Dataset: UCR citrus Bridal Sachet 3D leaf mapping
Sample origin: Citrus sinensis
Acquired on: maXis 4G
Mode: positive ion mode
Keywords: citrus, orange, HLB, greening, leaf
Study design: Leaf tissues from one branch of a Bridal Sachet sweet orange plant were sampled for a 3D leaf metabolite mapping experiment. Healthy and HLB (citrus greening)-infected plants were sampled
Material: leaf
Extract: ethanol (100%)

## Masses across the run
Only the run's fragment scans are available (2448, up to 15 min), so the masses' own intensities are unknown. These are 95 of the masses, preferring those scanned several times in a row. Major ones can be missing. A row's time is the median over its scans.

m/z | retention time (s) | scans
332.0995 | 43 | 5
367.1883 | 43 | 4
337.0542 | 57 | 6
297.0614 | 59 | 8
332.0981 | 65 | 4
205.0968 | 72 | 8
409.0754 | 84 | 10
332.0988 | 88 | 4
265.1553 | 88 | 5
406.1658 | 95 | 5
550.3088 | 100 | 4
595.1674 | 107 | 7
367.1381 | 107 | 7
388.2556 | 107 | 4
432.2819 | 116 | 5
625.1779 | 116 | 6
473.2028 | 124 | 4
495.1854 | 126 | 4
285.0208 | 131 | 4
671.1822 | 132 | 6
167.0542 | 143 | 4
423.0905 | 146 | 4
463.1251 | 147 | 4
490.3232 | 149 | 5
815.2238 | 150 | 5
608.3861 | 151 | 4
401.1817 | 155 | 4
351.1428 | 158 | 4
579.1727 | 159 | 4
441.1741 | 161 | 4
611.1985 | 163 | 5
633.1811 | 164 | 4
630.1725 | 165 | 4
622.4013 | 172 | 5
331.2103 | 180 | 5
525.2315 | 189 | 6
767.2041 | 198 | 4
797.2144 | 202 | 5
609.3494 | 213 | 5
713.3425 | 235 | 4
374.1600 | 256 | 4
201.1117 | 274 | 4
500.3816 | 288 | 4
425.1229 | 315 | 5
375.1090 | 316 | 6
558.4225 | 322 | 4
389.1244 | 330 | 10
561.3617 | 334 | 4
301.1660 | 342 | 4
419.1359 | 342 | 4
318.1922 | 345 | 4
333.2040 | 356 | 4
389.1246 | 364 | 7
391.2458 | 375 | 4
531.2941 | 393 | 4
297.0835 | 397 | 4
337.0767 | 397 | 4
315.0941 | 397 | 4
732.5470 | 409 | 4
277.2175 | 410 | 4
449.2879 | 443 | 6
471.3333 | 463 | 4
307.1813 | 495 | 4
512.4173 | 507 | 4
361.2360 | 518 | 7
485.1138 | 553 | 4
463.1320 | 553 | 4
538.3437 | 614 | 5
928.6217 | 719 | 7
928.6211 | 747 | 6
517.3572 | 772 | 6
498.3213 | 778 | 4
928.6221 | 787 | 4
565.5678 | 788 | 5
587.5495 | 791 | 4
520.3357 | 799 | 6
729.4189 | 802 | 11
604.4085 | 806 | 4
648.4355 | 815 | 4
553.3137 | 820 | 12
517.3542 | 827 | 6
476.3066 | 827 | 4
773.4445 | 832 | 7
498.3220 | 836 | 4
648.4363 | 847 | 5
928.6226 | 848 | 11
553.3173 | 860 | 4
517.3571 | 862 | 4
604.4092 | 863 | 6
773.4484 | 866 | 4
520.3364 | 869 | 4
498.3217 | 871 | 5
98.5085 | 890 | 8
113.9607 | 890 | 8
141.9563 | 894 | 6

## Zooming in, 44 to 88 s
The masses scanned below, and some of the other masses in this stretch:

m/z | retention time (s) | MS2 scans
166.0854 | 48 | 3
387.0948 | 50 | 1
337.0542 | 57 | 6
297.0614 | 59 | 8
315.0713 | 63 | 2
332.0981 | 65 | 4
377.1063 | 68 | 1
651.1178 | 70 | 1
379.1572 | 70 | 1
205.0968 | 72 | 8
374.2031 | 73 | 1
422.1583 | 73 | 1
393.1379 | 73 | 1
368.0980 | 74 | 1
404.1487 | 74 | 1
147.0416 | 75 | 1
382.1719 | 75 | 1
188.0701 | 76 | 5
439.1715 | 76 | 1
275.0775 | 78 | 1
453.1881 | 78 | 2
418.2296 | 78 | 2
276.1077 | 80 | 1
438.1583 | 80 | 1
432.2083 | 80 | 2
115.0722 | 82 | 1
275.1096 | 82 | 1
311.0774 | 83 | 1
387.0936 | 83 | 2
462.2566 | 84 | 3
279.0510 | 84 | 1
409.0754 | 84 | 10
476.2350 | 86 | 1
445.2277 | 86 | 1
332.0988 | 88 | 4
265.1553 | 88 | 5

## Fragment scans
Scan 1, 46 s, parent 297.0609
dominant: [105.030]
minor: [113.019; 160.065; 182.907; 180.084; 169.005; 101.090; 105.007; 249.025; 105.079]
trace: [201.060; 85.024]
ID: Best ion formula, uncertain: C13H13O8+. This scan alone may not settle the call. Much of the strong signal is not assigned to this ion.

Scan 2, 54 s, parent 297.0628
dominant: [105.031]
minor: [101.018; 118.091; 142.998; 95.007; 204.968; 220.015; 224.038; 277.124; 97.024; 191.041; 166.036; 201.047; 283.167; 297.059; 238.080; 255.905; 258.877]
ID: Best ion formula, uncertain: C13H13O8+. This scan alone may not settle the call. Much of the strong signal is not assigned to this ion.

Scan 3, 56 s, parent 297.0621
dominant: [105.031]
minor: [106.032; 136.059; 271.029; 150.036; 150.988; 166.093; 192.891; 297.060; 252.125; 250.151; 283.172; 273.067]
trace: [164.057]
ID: Best ion formula, uncertain: C13H13O8+. This scan alone may not settle the call. Much of the strong signal is not assigned to this ion.

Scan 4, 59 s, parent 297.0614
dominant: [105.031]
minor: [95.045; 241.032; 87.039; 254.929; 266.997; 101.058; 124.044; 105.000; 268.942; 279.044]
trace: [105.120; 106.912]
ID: Best ion formula, uncertain: C13H13O8+. This scan alone may not settle the call. Much of the strong signal is not assigned to this ion.

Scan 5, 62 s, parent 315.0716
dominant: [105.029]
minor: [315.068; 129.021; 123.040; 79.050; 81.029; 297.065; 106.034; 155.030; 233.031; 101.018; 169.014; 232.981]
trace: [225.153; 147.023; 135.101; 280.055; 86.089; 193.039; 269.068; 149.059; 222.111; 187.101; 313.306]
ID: The ion is C13H15O9+. This ion alone may not settle the call. Much of the strong signal is not assigned to this ion.

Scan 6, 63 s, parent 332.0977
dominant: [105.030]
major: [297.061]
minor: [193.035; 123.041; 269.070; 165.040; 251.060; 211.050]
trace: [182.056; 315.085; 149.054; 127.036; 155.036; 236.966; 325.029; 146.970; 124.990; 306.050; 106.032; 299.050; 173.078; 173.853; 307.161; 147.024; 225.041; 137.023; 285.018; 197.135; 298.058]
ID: The ion is C13H18NO9+. This scan alone may not settle the call. Much of the strong signal is not assigned to this ion.

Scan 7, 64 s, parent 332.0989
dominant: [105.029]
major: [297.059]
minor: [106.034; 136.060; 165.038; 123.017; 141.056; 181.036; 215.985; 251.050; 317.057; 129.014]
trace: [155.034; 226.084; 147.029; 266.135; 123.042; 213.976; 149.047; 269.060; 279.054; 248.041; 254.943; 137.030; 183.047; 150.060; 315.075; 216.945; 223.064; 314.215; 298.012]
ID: The ion is C13H18NO9+. This scan alone may not settle the call. Much of the strong signal is not assigned to this ion.

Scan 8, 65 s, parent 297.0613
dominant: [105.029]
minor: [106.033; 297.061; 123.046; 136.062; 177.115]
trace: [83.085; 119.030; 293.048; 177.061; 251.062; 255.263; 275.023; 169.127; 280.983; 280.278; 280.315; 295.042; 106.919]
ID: Best ion formula, uncertain: C13H13O8+. This scan alone may not settle the call. Much of the strong signal is not assigned to this ion.

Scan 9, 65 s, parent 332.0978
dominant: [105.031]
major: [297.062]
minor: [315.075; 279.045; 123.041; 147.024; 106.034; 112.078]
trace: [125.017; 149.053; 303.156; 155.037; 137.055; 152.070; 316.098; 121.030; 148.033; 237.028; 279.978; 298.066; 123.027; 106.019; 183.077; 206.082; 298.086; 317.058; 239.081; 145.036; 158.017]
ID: Best ion formula, uncertain: C13H18NO9+. This scan alone may not settle the call. Much of the strong signal is not assigned to this ion.

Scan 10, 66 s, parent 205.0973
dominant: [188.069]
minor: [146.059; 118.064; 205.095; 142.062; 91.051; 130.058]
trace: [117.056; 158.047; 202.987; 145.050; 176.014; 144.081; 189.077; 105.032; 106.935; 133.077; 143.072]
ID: Likely Tryptophan, NC(Cc1c[nH]c2ccccc12)C(=O)O (C11H12N2O2, [M+H]+). Estimated probability 0.80. Likely class: Indoles and derivatives.
Candidates for C11H12N2O2 [M+H]+, with the chance of each: Tryptophan, NC(Cc1c[nH]c2ccccc12)C(=O)O: 80%; other: 20%
Peak assignments: 205.095 C11H13N2O2+ (precursor); 188.069 C11H10NO2+ loss of NH3; 146.059 C9H8NO+ loss of C2H5NO; 118.064 C8H8N+ from *c1c[nH]c2ccccc12

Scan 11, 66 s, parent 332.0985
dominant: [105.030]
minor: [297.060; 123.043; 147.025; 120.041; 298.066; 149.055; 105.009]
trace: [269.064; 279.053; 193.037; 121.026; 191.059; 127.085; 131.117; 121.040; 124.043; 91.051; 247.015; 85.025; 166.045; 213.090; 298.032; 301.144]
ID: The ion is C13H18NO9+. This scan alone may not settle the call. Much of the strong signal is not assigned to this ion.

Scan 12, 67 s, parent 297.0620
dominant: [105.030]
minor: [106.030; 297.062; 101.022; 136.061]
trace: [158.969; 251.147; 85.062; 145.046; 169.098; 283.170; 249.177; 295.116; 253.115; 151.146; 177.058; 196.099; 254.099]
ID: Best ion formula, uncertain: C13H13O8+. This scan alone may not settle the call. Much of the strong signal is not assigned to this ion.

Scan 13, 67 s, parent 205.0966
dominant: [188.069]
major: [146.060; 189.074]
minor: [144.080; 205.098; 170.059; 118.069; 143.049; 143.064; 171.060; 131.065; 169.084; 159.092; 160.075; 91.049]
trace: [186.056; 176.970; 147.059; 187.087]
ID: Likely Tryptophan, NC(Cc1c[nH]c2ccccc12)C(=O)O (C11H12N2O2, [M+H]+). Estimated probability 0.82. Likely class: Indoles and derivatives.
Candidates for C11H12N2O2 [M+H]+, with the chance of each: Tryptophan, NC(Cc1c[nH]c2ccccc12)C(=O)O: 82%; other: 18%
Peak assignments: 205.098 C11H13N2O2+ (precursor); 188.069 C11H10NO2+ loss of NH3; 170.059 C11H8NO+ loss of H2O + NH3; 160.075 C10H10NO+ loss of CH3NO; 159.092 C10H11N2+ tryptophan immonium; 146.060 C9H8NO+ loss of C2H5NO; 144.080 C10H10N+ loss of CH3NO2; 143.049 C10H7O+ loss of CH6N2O; 91.049 C2H7N2O2+

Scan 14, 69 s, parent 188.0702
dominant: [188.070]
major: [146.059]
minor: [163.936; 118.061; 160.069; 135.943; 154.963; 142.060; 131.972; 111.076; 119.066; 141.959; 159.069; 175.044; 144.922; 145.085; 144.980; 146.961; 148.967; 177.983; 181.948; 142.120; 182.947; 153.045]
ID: Elutes with scan 10, and together they fit one molecule, C11H12N2O2, as [M+H]+ there and [M+H-NH3]+ here. So this ion is probably C11H10NO2+.

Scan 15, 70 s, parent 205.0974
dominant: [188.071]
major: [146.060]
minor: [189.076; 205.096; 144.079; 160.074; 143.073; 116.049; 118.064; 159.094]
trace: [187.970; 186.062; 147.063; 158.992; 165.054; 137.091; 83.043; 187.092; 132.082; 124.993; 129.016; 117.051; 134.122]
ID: Likely Tryptophan, NC(Cc1c[nH]c2ccccc12)C(=O)O (C11H12N2O2, [M+H]+). Estimated probability 0.87. Likely class: Indoles and derivatives. This scan alone may not settle the call.
Candidates for C11H12N2O2 [M+H]+, with the chance of each: Tryptophan, NC(Cc1c[nH]c2ccccc12)C(=O)O: 87%; other: 13%
Peak assignments: 205.096 C11H13N2O2+ (precursor); 188.071 C11H10NO2+ loss of NH3; 160.074 C10H10NO+ loss of CH3NO; 146.060 C9H8NO+ loss of C2H5NO; 118.064 C8H8N+ from *c1c[nH]c2ccccc12; 116.049 C8H6N+ from *c1c[nH]c2ccccc12

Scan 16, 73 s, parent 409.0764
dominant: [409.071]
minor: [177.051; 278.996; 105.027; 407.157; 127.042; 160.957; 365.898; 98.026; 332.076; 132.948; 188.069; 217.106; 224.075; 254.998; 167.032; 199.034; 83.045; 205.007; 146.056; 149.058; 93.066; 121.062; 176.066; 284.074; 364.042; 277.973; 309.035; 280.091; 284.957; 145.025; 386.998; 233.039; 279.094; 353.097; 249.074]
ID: Best ion formula, uncertain: C16H18NaO11+. This scan alone may not settle the call.

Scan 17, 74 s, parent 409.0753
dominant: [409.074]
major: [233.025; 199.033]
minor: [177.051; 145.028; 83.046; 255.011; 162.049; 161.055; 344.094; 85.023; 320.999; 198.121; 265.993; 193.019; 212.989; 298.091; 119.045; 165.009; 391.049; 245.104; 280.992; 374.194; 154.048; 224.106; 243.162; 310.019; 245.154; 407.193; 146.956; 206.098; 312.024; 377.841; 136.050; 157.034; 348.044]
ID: The ion is C16H18NaO11+. This scan alone may not settle the call.

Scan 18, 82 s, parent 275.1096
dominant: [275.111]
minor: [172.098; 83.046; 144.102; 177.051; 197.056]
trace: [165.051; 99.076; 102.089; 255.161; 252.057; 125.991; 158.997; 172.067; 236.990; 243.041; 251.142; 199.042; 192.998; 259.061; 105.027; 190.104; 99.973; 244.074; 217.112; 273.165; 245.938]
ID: Mass differences fit C6H8O6 to 99.076. No confident formula. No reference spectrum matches.

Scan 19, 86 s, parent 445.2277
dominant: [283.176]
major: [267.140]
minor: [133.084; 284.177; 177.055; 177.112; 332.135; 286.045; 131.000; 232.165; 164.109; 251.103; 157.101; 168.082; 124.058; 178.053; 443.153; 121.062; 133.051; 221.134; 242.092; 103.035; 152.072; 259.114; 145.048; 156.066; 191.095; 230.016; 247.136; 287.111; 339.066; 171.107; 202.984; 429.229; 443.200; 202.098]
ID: Best ion formula, uncertain: C18H37O12+. This ion alone may not settle the call.

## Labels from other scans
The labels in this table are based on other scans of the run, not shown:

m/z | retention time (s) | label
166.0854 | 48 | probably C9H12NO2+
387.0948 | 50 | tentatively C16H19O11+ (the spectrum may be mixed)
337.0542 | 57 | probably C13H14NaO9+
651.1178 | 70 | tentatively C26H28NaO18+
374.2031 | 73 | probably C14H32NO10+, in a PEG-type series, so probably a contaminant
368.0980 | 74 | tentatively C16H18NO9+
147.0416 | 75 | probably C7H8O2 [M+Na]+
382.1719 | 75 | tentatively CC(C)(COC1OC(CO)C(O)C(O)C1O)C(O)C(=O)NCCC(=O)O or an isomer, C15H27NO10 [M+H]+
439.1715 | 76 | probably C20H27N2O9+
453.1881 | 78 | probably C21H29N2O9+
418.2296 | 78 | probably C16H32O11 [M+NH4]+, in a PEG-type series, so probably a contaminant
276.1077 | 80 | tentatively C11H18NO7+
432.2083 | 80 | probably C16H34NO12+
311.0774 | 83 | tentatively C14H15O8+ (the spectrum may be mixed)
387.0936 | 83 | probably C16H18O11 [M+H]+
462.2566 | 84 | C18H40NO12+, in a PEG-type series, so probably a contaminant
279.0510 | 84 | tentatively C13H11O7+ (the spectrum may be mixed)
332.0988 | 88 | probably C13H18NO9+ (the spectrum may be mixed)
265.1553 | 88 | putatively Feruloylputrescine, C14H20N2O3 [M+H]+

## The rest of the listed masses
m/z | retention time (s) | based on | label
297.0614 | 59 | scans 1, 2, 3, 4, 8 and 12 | tentatively C13H13O8+ (the spectrum may be mixed)
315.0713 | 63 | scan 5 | probably C13H15O9+ (the spectrum may be mixed)
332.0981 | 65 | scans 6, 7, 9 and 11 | probably C13H18NO9+ (the spectrum may be mixed)
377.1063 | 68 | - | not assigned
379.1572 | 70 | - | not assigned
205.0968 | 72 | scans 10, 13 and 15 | likely Tryptophan, C11H12N2O2 [M+H]+
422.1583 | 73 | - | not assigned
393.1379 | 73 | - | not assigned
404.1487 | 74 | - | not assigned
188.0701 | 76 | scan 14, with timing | probably [M+H-NH3]+ of the molecule that gives 205.0968 (likely Tryptophan)
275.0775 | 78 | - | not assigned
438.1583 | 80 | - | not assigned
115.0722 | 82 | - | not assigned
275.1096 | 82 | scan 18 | not assigned
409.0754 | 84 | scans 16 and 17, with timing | probably [M+Na]+ of the molecule that gives 387.0936 (C16H18O11)
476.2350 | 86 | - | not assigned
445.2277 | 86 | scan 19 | tentatively C18H37O12+

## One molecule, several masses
- At 72 s, 2 masses probably come from one molecule, likely Tryptophan (C11H12N2O2): 205.0968 [M+H]+ and 188.0701 [M+H-NH3]+.
- At 83 s, 2 masses probably come from one molecule, C16H18O11: 387.0936 [M+H]+ and 409.0754 [M+Na]+.